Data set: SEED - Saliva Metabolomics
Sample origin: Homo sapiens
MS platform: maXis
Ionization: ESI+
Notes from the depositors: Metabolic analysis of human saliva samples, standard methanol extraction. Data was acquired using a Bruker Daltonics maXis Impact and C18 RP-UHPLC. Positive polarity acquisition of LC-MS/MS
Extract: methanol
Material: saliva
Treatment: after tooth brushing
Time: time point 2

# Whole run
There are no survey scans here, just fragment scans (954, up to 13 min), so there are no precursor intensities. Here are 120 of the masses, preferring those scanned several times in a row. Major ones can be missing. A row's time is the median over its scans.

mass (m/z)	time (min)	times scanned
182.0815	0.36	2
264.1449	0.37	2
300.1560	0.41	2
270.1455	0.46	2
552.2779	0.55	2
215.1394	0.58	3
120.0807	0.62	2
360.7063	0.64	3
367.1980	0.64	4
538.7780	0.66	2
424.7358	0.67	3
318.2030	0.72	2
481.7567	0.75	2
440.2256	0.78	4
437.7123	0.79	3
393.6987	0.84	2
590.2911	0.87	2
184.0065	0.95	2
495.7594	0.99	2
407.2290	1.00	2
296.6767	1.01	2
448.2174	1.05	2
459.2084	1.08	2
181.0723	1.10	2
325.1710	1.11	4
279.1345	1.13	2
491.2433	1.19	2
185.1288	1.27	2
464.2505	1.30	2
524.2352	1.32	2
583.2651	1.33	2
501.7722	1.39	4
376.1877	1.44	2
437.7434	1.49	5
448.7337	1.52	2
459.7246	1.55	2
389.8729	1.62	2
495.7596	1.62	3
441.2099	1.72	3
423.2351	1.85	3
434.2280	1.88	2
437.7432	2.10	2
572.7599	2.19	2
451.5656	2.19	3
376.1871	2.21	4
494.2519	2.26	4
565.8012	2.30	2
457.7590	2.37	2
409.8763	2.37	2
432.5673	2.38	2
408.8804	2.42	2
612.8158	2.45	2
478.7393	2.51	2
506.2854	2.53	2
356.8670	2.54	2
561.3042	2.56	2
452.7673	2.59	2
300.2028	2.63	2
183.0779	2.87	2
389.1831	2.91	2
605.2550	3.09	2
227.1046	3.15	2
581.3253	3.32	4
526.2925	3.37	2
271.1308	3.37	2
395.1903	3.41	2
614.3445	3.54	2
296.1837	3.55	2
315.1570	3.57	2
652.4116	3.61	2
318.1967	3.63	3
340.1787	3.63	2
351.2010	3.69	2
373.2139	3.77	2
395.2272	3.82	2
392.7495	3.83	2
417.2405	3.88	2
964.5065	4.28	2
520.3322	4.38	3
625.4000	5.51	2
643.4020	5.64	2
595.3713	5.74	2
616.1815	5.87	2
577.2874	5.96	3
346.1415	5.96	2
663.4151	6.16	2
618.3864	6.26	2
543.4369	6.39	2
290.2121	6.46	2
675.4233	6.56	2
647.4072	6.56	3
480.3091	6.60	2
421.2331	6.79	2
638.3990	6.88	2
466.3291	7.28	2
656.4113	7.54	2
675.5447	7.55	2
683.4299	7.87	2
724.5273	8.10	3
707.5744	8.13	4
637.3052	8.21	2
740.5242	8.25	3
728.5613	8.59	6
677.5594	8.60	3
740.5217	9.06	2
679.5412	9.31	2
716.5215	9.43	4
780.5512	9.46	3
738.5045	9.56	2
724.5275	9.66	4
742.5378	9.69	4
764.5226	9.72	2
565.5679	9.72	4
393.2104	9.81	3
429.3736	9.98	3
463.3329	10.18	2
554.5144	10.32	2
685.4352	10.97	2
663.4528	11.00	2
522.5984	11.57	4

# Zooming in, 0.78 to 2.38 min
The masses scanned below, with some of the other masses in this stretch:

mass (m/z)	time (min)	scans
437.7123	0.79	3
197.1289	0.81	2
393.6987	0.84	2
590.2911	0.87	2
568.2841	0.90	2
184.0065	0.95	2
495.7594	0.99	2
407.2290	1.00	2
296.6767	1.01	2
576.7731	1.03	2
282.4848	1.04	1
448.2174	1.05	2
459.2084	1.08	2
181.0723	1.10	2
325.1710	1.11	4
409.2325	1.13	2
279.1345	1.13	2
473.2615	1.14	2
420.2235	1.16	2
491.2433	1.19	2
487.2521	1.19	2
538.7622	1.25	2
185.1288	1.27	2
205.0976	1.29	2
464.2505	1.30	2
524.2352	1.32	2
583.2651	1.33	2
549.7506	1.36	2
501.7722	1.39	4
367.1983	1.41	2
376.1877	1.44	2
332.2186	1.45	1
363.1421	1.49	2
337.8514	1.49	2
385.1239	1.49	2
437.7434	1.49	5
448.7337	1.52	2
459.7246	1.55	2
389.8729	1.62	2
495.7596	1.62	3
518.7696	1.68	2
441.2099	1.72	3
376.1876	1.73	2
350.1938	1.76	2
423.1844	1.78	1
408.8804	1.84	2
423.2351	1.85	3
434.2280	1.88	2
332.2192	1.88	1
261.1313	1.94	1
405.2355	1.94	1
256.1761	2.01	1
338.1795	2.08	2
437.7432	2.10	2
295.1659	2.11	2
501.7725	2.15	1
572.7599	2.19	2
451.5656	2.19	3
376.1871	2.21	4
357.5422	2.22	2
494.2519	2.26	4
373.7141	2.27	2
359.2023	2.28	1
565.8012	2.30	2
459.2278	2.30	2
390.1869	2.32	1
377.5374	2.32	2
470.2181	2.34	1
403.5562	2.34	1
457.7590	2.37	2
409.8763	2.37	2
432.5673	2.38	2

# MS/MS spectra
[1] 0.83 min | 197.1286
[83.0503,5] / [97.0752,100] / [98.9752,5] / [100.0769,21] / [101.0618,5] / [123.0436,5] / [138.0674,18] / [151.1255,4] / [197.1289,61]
C10H17N2O2+; most likely C10H16N2O2 as [M+H]+. No structure assigned. A better scan would help confirm this.
Fragment ions:
197.1289 C10H17N2O2+ (precursor)
138.0674 C8H10O2+•
123.0436 C7H7O2+ (C3H10N2 lost)
97.0752 C5H9N2+ (C5H8O2 lost)

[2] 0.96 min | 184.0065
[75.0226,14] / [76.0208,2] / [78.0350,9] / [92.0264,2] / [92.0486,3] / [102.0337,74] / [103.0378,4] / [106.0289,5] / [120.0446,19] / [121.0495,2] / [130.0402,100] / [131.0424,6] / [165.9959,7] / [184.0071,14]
Ion formula C7H6NO3S+; adduct and structure open. Likely class: Benzene and substituted derivatives.
Fragment ions:
184.0071 C7H6NO3S+ (precursor)
165.9959 C7H4NO2S+ (H2O lost)
120.0446 C7H6NO+ (O2S lost)
106.0289 C6H4NO+ (CH2O2S lost)
102.0337 C7H4N+ (H2O3S lost)

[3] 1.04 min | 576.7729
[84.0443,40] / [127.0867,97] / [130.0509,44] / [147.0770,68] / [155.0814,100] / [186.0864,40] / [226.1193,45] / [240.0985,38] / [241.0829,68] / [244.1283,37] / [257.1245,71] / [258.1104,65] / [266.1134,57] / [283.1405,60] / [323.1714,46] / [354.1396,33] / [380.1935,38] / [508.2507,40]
Low-mass fragments fit 127.0867 C6H11N2O+, 84.0443 C4H6NO+. Possible markers: 84.0443 (glutamate or glutamine fragment).

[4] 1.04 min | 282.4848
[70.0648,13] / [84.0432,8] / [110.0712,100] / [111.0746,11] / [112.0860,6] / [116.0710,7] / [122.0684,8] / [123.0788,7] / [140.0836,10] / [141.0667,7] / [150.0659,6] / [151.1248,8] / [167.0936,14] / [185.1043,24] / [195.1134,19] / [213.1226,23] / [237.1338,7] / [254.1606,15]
Low-mass fragments fit 70.0648 C4H8N+.

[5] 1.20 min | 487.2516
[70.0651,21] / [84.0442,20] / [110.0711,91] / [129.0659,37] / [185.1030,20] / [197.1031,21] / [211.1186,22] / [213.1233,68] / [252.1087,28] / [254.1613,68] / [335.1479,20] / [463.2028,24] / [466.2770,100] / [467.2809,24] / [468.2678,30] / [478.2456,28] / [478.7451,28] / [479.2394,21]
Low-mass fragments fit 129.0659 C5H9N2O2+, 110.0711 C5H8N3+, 84.0442 C4H6NO+, 70.0651 C4H8N+. Possible markers: 110.0711 (histidine immonium), 84.0442 (glutamate or glutamine fragment), 70.0651 (proline immonium).

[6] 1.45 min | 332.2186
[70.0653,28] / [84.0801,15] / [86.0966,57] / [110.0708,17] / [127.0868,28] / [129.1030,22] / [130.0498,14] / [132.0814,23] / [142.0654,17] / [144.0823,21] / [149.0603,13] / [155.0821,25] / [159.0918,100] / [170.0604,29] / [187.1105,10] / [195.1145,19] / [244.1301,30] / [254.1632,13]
Tentative composition C15H30N3O5+.
Fragment ions:
254.1632 C13H22N2O3+•
244.1301 C10H18N3O4+ (C5H12O lost)
170.0604 C11H8NO+
159.0918 C10H11N2+
155.0821 C7H11N2O2+ (C8H19NO3 lost)
149.0603 C9H9O2+
142.0654 C10H8N+
132.0814 C9H10N+
130.0498 C5H8NO3+
129.1030 C6H13N2O+
127.0868 C6H11N2O+
110.0708 C5H8N3+
86.0966 C5H12N+
84.0801 C5H10N+
70.0653 C4H8N+
Candidates for C15H29N3O5 [M+H]+, with the chance of each:
Marimastat, CNC(=O)C(NC(=O)C(CC(C)C)C(O)C(=O)NO)C(C)(C)C, p=0.13
Ile-Ile-Ser, CCC(C)C(N)C(=O)NC(C(=O)NC(CO)C(=O)O)C(C)CC, p=0.08
Ile-Leu-Ser, CCC(C)C(N)C(=O)NC(CC(C)C)C(=O)NC(CO)C(=O)O, p=0.07
Leu-Ser-Leu, CC(C)CC(N)C(=O)NC(CO)C(=O)NC(CC(C)C)C(=O)O, p=0.05
Leu-Leu-Ser, CC(C)CC(N)C(=O)NC(CC(C)C)C(=O)NC(CO)C(=O)O, p=0.05
something else, p=0.62

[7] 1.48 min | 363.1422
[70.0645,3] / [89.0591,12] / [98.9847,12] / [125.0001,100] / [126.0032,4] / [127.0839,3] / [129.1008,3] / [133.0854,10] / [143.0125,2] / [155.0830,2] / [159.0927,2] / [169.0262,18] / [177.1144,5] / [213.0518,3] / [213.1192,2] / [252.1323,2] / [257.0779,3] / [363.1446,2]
Tentatively hexaethylene glycol monophosphate, O=P(O)(O)OCCOCCOCCOCCOCCOCCO (C12H27O10P, [M+H]+). Likely class: Organic phosphoric acids and derivatives.
Fragment ions:
363.1446 C12H28O10P+ (precursor)
169.0262 C4H10O5P+ (C8H18O5 lost)
125.0001 C2H6O4P+
98.9847 H4O4P+
89.0591 C4H9O2+
Candidates for C12H27O10P [M+H]+, with the chance of each:
hexaethylene glycol monophosphate, O=P(O)(O)OCCOCCOCCOCCOCCOCCO, p=0.61
bis[2-[2-(2-hydroxyethoxy)ethoxy]ethyl] hydrogen phosphate, O=P(O)(OCCOCCOCCO)OCCOCCOCCO, p=0.11
something else, p=0.28

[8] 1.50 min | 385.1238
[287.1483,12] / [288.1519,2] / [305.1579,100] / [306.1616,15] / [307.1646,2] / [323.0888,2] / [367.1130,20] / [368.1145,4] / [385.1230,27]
Elutes with scan 7, and together they fit one molecule, C12H27O10P, as [M+H]+ there and [M+Na]+ here. [M+Na]+ of C12H27O10P, probably hexaethylene glycol monophosphate, O=P(O)(O)OCCOCCOCCOCCOCCOCCO. Likely class: Organic phosphoric acids and derivatives.
Fragment ions:
385.1230 C12H27NaO10P+ (precursor)
367.1130 C12H25NaO9P+ (H2O lost)
305.1579 C12H26NaO7+ (HPO3 lost)
Candidates for C12H27O10P [M+Na]+, with the chance of each:
hexaethylene glycol monophosphate, O=P(O)(O)OCCOCCOCCOCCOCCOCCO, p=0.72
something else, p=0.28

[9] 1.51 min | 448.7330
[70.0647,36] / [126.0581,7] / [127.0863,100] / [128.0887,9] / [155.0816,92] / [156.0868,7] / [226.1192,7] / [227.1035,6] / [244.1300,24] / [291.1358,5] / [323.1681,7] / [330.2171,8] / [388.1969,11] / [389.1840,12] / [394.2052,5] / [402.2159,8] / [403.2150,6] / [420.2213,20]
Low-mass fragments fit 155.0816 C7H11N2O2+, 70.0647 C4H8N+. Possible markers: 70.0647 (proline immonium).

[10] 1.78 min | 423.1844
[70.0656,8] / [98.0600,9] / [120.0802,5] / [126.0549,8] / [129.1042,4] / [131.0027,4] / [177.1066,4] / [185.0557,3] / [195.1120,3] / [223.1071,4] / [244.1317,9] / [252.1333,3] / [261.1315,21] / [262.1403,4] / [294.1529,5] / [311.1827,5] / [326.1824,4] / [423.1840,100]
Mass differences fit C6H10O5 to 261.1315. Low-mass fragments fit 126.0549 C6H8NO2+, 120.0802 C8H10N+, 70.0656 C4H8N+. Possible markers: 120.0802 (phenylalanine immonium), 70.0656 (proline immonium).

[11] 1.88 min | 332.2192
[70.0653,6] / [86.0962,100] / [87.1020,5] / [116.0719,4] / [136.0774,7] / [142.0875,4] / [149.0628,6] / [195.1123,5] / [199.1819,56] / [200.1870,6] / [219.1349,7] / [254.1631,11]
C15H30N3O5+; most likely C15H29N3O5 as [M+H]+. No structure assigned. A better scan would help confirm this.
Fragment ions:
254.1631 C13H22N2O3+•
219.1349 C9H19N2O4+ (C6H11NO lost)
86.0962 C5H12N+
70.0653 C4H8N+

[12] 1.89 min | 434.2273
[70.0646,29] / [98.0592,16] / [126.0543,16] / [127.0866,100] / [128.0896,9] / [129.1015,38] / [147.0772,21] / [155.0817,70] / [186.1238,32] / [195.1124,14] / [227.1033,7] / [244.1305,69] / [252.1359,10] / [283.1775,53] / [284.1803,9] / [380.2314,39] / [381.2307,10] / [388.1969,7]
Low-mass fragments fit 155.0817 C7H11N2O2+, 127.0866 C6H11N2O+, 70.0646 C4H8N+. Possible markers: 70.0646 (proline immonium).

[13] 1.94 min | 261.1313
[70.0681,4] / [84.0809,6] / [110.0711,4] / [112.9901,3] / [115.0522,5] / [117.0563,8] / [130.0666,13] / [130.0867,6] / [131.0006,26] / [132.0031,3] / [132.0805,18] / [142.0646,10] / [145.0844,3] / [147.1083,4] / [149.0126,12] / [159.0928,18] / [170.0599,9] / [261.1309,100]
Low-mass fragments fit 132.0805 C9H10N+, 130.0867 C6H12NO2+, 110.0711 C5H8N3+, 84.0809 C5H10N+. Possible markers: 110.0711 (histidine immonium), 84.0809 (lysine or pipecolate immonium).

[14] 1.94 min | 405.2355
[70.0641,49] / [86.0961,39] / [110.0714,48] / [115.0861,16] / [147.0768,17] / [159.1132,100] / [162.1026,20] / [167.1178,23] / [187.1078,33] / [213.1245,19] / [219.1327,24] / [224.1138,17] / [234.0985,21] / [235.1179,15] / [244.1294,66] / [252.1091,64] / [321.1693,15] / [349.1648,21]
[M+H]+ of C17H32N4O7; a weak lead is CC(C)CC(NC(=O)C(NC(=O)C(N)CO)C(C)C)C(=O)NC(CO)C(=O)O or something close to it. Likely class: Polypeptides. A better scan would help confirm this.
Fragment ions:
321.1693 C16H23N3O4+•
252.1091 C9H18NO7+ (C8H15N3 lost)
244.1294 C10H18N3O4+ (C7H15NO3 lost)
235.1179 C10H19O6+ (C7H14N4O lost)
224.1138 C8H18NO6+ (C9H15N3O lost)
213.1245 C10H17N2O3+ (C7H16N2O4 lost)
187.1078 C8H15N2O3+
167.1178 C9H15N2O+
162.1026 C9H12N3+
159.1132 C7H15N2O2+
147.0768 C5H11N2O3+
115.0861 C5H11N2O+
110.0714 C5H8N3+
86.0961 C5H12N+
Candidates for C17H32N4O7 [M+H]+, with the chance of each:
CC(C)CC(NC(=O)C(NC(=O)C(N)CO)C(C)C)C(=O)NC(CO)C(=O)O, p=0.36
CCC(C)C(NC(=O)C(NC(=O)C(N)CO)C(C)C)C(=O)NC(CO)C(=O)O (in silico), p=0.04
something else, p=0.60

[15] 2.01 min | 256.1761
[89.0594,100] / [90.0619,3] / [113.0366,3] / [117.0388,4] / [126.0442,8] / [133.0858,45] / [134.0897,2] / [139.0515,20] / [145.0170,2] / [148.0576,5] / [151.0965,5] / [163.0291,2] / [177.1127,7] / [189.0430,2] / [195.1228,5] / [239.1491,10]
[M+NH4]+ of C10H22O6, probably pentaethylene glycol, OCCOCCOCCOCCOCCO. Likely class: Organooxygen compounds.
Fragment ions:
239.1491 C10H23O6+ (NH3 lost)
195.1228 C8H19O5+ (piece *OCCOCCOCCOCCO)
151.0965 C6H15O4+ (piece *OCCOCCOCCO)
89.0594 C4H9O2+ (piece *CCOCCO)
Candidates for C10H22O6 [M+NH4]+, with the chance of each:
pentaethylene glycol, OCCOCCOCCOCCOCCO, p=0.88
something else, p=0.12

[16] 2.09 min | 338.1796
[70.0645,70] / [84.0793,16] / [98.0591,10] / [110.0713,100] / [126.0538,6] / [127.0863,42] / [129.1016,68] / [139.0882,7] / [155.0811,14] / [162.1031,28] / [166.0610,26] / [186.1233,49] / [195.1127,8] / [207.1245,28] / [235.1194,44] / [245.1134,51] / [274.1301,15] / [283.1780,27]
Low-mass fragments fit 110.0713 C5H8N3+, 70.0645 C4H8N+. Possible markers: 110.0713 (histidine immonium), 70.0645 (proline immonium).

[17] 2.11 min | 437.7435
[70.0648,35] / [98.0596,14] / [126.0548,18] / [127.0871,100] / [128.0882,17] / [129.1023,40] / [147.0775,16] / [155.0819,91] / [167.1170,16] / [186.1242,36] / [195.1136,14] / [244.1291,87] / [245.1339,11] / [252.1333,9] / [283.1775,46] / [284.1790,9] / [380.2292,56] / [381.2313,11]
Low-mass fragments fit 155.0819 C7H11N2O2+, 129.1023 C6H13N2O+, 127.0871 C6H11N2O+, 70.0648 C4H8N+. Possible markers: 70.0648 (proline immonium).

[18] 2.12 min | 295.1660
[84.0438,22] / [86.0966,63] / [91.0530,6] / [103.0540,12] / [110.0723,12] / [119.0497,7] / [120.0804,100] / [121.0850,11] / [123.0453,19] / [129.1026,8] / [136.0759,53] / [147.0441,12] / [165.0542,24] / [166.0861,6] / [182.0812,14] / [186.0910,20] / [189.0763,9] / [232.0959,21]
[M+H]+ of C15H22N2O4; a weak lead is H-Leu-Tyr-OH, CC(C)CC(N)C(=O)NC(Cc1ccc(O)cc1)C(=O)O or something close to it. Likely class: Carboxylic acids and derivatives.
Fragment ions:
232.0959 C13H14NO3+
186.0910 C12H12NO+
182.0812 C9H12NO3+ (C6H11NO lost)
166.0861 C9H12NO2+ (C6H11NO2 lost)
165.0542 C9H9O3+ (C6H14N2O lost)
147.0441 C9H7O2+ (C6H16N2O2 lost)
136.0759 C8H10NO+ (C7H13NO3 lost)
129.1026 C6H13N2O+ (C9H10O3 lost)
120.0804 C8H10N+ (C7H13NO4 lost)
119.0497 C8H7O+ (C7H16N2O3 lost)
103.0540 C8H7+ (C7H16N2O4 lost)
86.0966 C5H12N+
84.0438 C4H6NO+

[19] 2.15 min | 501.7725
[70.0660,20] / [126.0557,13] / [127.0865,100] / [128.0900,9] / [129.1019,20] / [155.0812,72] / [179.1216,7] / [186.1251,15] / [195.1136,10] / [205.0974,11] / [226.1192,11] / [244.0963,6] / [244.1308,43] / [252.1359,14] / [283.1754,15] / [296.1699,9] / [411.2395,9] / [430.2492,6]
Low-mass fragments fit 126.0557 C6H8NO2+, 70.0660 C4H8N+. Possible markers: 70.0660 (proline immonium).

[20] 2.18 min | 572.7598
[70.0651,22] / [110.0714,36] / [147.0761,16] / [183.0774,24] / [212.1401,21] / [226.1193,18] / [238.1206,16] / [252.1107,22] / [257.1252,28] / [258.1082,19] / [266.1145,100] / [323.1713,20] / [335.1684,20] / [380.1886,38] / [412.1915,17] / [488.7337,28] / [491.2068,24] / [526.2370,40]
Low-mass fragments fit 147.0761 C5H11N2O3+, 70.0651 C4H8N+. Possible markers: 70.0651 (proline immonium).

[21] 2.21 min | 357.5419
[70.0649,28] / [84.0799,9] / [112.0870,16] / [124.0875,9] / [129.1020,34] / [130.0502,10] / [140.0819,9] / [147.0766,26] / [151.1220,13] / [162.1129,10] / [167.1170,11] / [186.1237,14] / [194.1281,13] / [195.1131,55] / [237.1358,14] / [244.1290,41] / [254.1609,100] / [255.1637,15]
Low-mass fragments fit 147.0766 C5H11N2O3+, 140.0819 C6H10N3O+, 130.0502 C5H8NO3+, 112.0870 C5H10N3+, 70.0649 C4H8N+. Possible markers: 70.0649 (proline immonium).

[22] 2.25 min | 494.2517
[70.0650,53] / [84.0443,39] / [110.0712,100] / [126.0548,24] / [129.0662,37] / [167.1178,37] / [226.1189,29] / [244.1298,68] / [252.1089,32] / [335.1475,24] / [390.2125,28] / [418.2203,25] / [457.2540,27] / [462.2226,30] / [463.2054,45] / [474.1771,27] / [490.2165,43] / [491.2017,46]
Low-mass fragments fit 129.0662 C5H9N2O2+, 110.0712 C5H8N3+, 84.0443 C4H6NO+, 70.0650 C4H8N+. Possible markers: 110.0712 (histidine immonium), 84.0443 (glutamate or glutamine fragment), 70.0650 (proline immonium).

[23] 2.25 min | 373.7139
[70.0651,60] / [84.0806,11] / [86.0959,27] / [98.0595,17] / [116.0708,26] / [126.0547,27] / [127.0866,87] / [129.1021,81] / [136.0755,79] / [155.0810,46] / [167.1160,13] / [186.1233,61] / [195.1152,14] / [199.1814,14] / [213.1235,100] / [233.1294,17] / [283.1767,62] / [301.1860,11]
Low-mass fragments fit 127.0866 C6H11N2O+, 116.0708 C5H10NO2+, 86.0959 C5H12N+, 84.0806 C5H10N+, 70.0651 C4H8N+. Possible markers: 86.0959 (leucine or isoleucine immonium), 70.0651 (proline immonium).

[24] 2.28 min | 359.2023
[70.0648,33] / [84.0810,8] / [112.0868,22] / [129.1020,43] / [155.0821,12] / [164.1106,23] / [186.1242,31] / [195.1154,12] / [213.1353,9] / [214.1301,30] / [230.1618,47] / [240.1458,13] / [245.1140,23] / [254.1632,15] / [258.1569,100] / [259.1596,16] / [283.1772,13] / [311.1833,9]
Low-mass fragments fit 112.0868 C5H10N3+, 84.0810 C5H10N+, 70.0648 C4H8N+. Possible markers: 70.0648 (proline immonium).

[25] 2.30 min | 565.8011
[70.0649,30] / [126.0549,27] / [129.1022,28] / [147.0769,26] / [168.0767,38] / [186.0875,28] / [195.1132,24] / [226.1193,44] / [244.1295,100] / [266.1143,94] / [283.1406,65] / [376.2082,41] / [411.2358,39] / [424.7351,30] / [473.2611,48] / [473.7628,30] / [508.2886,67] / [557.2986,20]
Low-mass fragments fit 168.0767 C7H10N3O2+, 129.1022 C6H13N2O+, 70.0649 C4H8N+. Possible markers: 70.0649 (proline immonium).

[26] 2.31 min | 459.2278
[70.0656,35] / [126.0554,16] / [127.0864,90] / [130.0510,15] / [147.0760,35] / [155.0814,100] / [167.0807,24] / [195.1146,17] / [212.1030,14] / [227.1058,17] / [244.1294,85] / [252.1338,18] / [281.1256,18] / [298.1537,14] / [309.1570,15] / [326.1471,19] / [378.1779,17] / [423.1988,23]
Low-mass fragments fit 147.0760 C5H11N2O3+, 126.0554 C6H8NO2+, 70.0656 C4H8N+. Possible markers: 70.0656 (proline immonium).

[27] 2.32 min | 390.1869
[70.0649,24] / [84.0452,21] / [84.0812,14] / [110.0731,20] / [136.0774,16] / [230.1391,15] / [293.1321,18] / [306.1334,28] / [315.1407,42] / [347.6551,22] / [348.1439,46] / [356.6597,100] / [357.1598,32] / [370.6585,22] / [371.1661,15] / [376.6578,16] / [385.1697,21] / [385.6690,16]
Low-mass fragments fit 84.0812 C5H10N+, 84.0452 C4H6NO+, 70.0649 C4H8N+. Possible markers: 84.0452 (glutamate or glutamine fragment), 70.0649 (proline immonium).

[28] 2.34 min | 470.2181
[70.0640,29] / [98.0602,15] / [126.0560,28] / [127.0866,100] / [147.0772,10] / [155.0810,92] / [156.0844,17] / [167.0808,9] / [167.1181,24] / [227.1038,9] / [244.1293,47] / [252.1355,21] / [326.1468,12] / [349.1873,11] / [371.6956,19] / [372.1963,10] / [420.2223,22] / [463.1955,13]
Low-mass fragments fit 167.1181 C9H15N2O+, 127.0866 C6H11N2O+, 98.0602 C5H8NO+.

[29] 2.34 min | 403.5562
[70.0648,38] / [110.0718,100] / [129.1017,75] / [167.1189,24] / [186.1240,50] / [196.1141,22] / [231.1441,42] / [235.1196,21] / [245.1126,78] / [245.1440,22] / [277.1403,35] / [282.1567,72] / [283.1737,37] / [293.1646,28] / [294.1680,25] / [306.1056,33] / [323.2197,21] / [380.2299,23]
Low-mass fragments fit 70.0648 C4H8N+. Possible markers: 70.0648 (proline immonium).

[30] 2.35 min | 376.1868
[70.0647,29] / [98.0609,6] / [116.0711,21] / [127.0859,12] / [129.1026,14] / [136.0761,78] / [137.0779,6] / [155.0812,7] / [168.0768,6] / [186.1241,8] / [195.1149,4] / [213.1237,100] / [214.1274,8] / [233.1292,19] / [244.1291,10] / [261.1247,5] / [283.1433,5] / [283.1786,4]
Likely Tyr-Pro-Pro, NC(Cc1ccc(O)cc1)C(=O)N1CCCC1C(=O)N1CCCC1C(=O)O or a close isomer (C19H25N3O5, [M+H]+). Likely class: Polypeptides.
Fragment ions:
283.1433 C17H19N2O2+ (C2H7NO3 lost)
261.1247 C14H17N2O3+ (C5H9NO2 lost)
244.1291 C10H18N3O4+ (C9H8O lost)
233.1292 C13H17N2O2+ (C6H9NO3 lost)
213.1237 C10H17N2O3+ (C9H9NO2 lost)
186.1241 C8H16N3O2+ (C11H10O3 lost)
168.0768 C7H10N3O2+
155.0812 C7H11N2O2+
136.0761 C8H10NO+
129.1026 C6H13N2O+
127.0859 C6H11N2O+
116.0711 C5H10NO2+
98.0609 C5H8NO+
70.0647 C4H8N+

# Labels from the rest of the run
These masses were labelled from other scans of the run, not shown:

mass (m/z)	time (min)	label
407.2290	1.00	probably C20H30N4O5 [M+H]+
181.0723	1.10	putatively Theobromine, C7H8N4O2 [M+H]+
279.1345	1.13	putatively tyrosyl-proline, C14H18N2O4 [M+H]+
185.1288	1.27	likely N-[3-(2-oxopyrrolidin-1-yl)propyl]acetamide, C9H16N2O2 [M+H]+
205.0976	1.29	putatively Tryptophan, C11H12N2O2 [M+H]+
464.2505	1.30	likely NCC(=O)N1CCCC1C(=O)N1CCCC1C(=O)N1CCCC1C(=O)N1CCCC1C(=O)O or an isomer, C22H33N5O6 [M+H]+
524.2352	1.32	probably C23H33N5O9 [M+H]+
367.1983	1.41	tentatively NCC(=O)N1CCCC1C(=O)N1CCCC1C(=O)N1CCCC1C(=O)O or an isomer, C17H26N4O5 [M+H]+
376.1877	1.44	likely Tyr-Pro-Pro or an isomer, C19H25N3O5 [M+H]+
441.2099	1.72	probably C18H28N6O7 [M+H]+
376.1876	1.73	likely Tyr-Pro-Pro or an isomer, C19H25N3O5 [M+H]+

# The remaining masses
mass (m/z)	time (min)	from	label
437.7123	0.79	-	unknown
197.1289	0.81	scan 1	probably C10H16N2O2 [M+H]+
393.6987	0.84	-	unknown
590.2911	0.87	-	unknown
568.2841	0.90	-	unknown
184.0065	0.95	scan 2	C7H6NO3S+
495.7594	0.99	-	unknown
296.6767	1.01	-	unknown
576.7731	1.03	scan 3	unknown
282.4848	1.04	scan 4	unknown
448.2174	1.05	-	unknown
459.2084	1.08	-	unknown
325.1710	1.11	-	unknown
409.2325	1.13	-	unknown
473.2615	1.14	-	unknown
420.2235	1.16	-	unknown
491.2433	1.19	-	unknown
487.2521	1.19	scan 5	unknown
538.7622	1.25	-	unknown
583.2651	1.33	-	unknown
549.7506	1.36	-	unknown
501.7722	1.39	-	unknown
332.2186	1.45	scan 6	tentatively C15H30N3O5+
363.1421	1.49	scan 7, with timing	probably [M+H]+ of the molecule that gives 385.1239 (likely hexaethylene glycol monophosphate), usually a lab contaminant
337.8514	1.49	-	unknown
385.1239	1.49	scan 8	likely hexaethylene glycol monophosphate, C12H27O10P [M+Na]+, usually a lab contaminant
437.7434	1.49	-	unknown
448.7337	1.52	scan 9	unknown
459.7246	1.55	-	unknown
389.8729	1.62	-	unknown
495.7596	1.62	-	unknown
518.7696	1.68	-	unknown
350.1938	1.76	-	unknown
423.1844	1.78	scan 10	unknown
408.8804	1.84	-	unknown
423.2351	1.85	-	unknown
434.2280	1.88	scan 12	unknown
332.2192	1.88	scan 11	probably C15H29N3O5 [M+H]+
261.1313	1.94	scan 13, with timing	probably [M+Na]+ of the molecule that gives 256.1761 (likely pentaethylene glycol), usually a lab contaminant
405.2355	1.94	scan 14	tentatively CC(C)CC(NC(=O)C(NC(=O)C(N)CO)C(C)C)C(=O)NC(CO)C(=O)O or an isomer, C17H32N4O7 [M+H]+
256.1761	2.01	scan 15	likely pentaethylene glycol, C10H22O6 [M+NH4]+, usually a lab contaminant
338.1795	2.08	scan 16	unknown
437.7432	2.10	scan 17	unknown
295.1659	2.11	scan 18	tentatively H-Leu-Tyr-OH or an isomer, C15H22N2O4 [M+H]+
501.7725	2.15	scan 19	unknown
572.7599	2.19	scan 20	unknown
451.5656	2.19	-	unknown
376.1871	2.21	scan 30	likely Tyr-Pro-Pro or an isomer, C19H25N3O5 [M+H]+
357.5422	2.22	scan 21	unknown
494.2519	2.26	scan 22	unknown
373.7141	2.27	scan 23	unknown
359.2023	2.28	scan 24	unknown
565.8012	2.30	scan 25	unknown
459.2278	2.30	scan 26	unknown
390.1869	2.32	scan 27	unknown
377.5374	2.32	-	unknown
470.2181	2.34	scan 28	unknown
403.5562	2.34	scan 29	unknown
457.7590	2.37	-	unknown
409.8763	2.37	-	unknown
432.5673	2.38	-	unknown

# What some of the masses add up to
- At 1.49 min, 2 masses probably come from one molecule, likely hexaethylene glycol monophosphate (C12H27O10P), usually a lab contaminant: 385.1239 [M+Na]+ and 363.1421 [M+H]+.
- At 2.01 min, 2 masses probably come from one molecule, likely pentaethylene glycol (C10H22O6), usually a lab contaminant: 256.1761 [M+NH4]+ and 261.1313 [M+Na]+.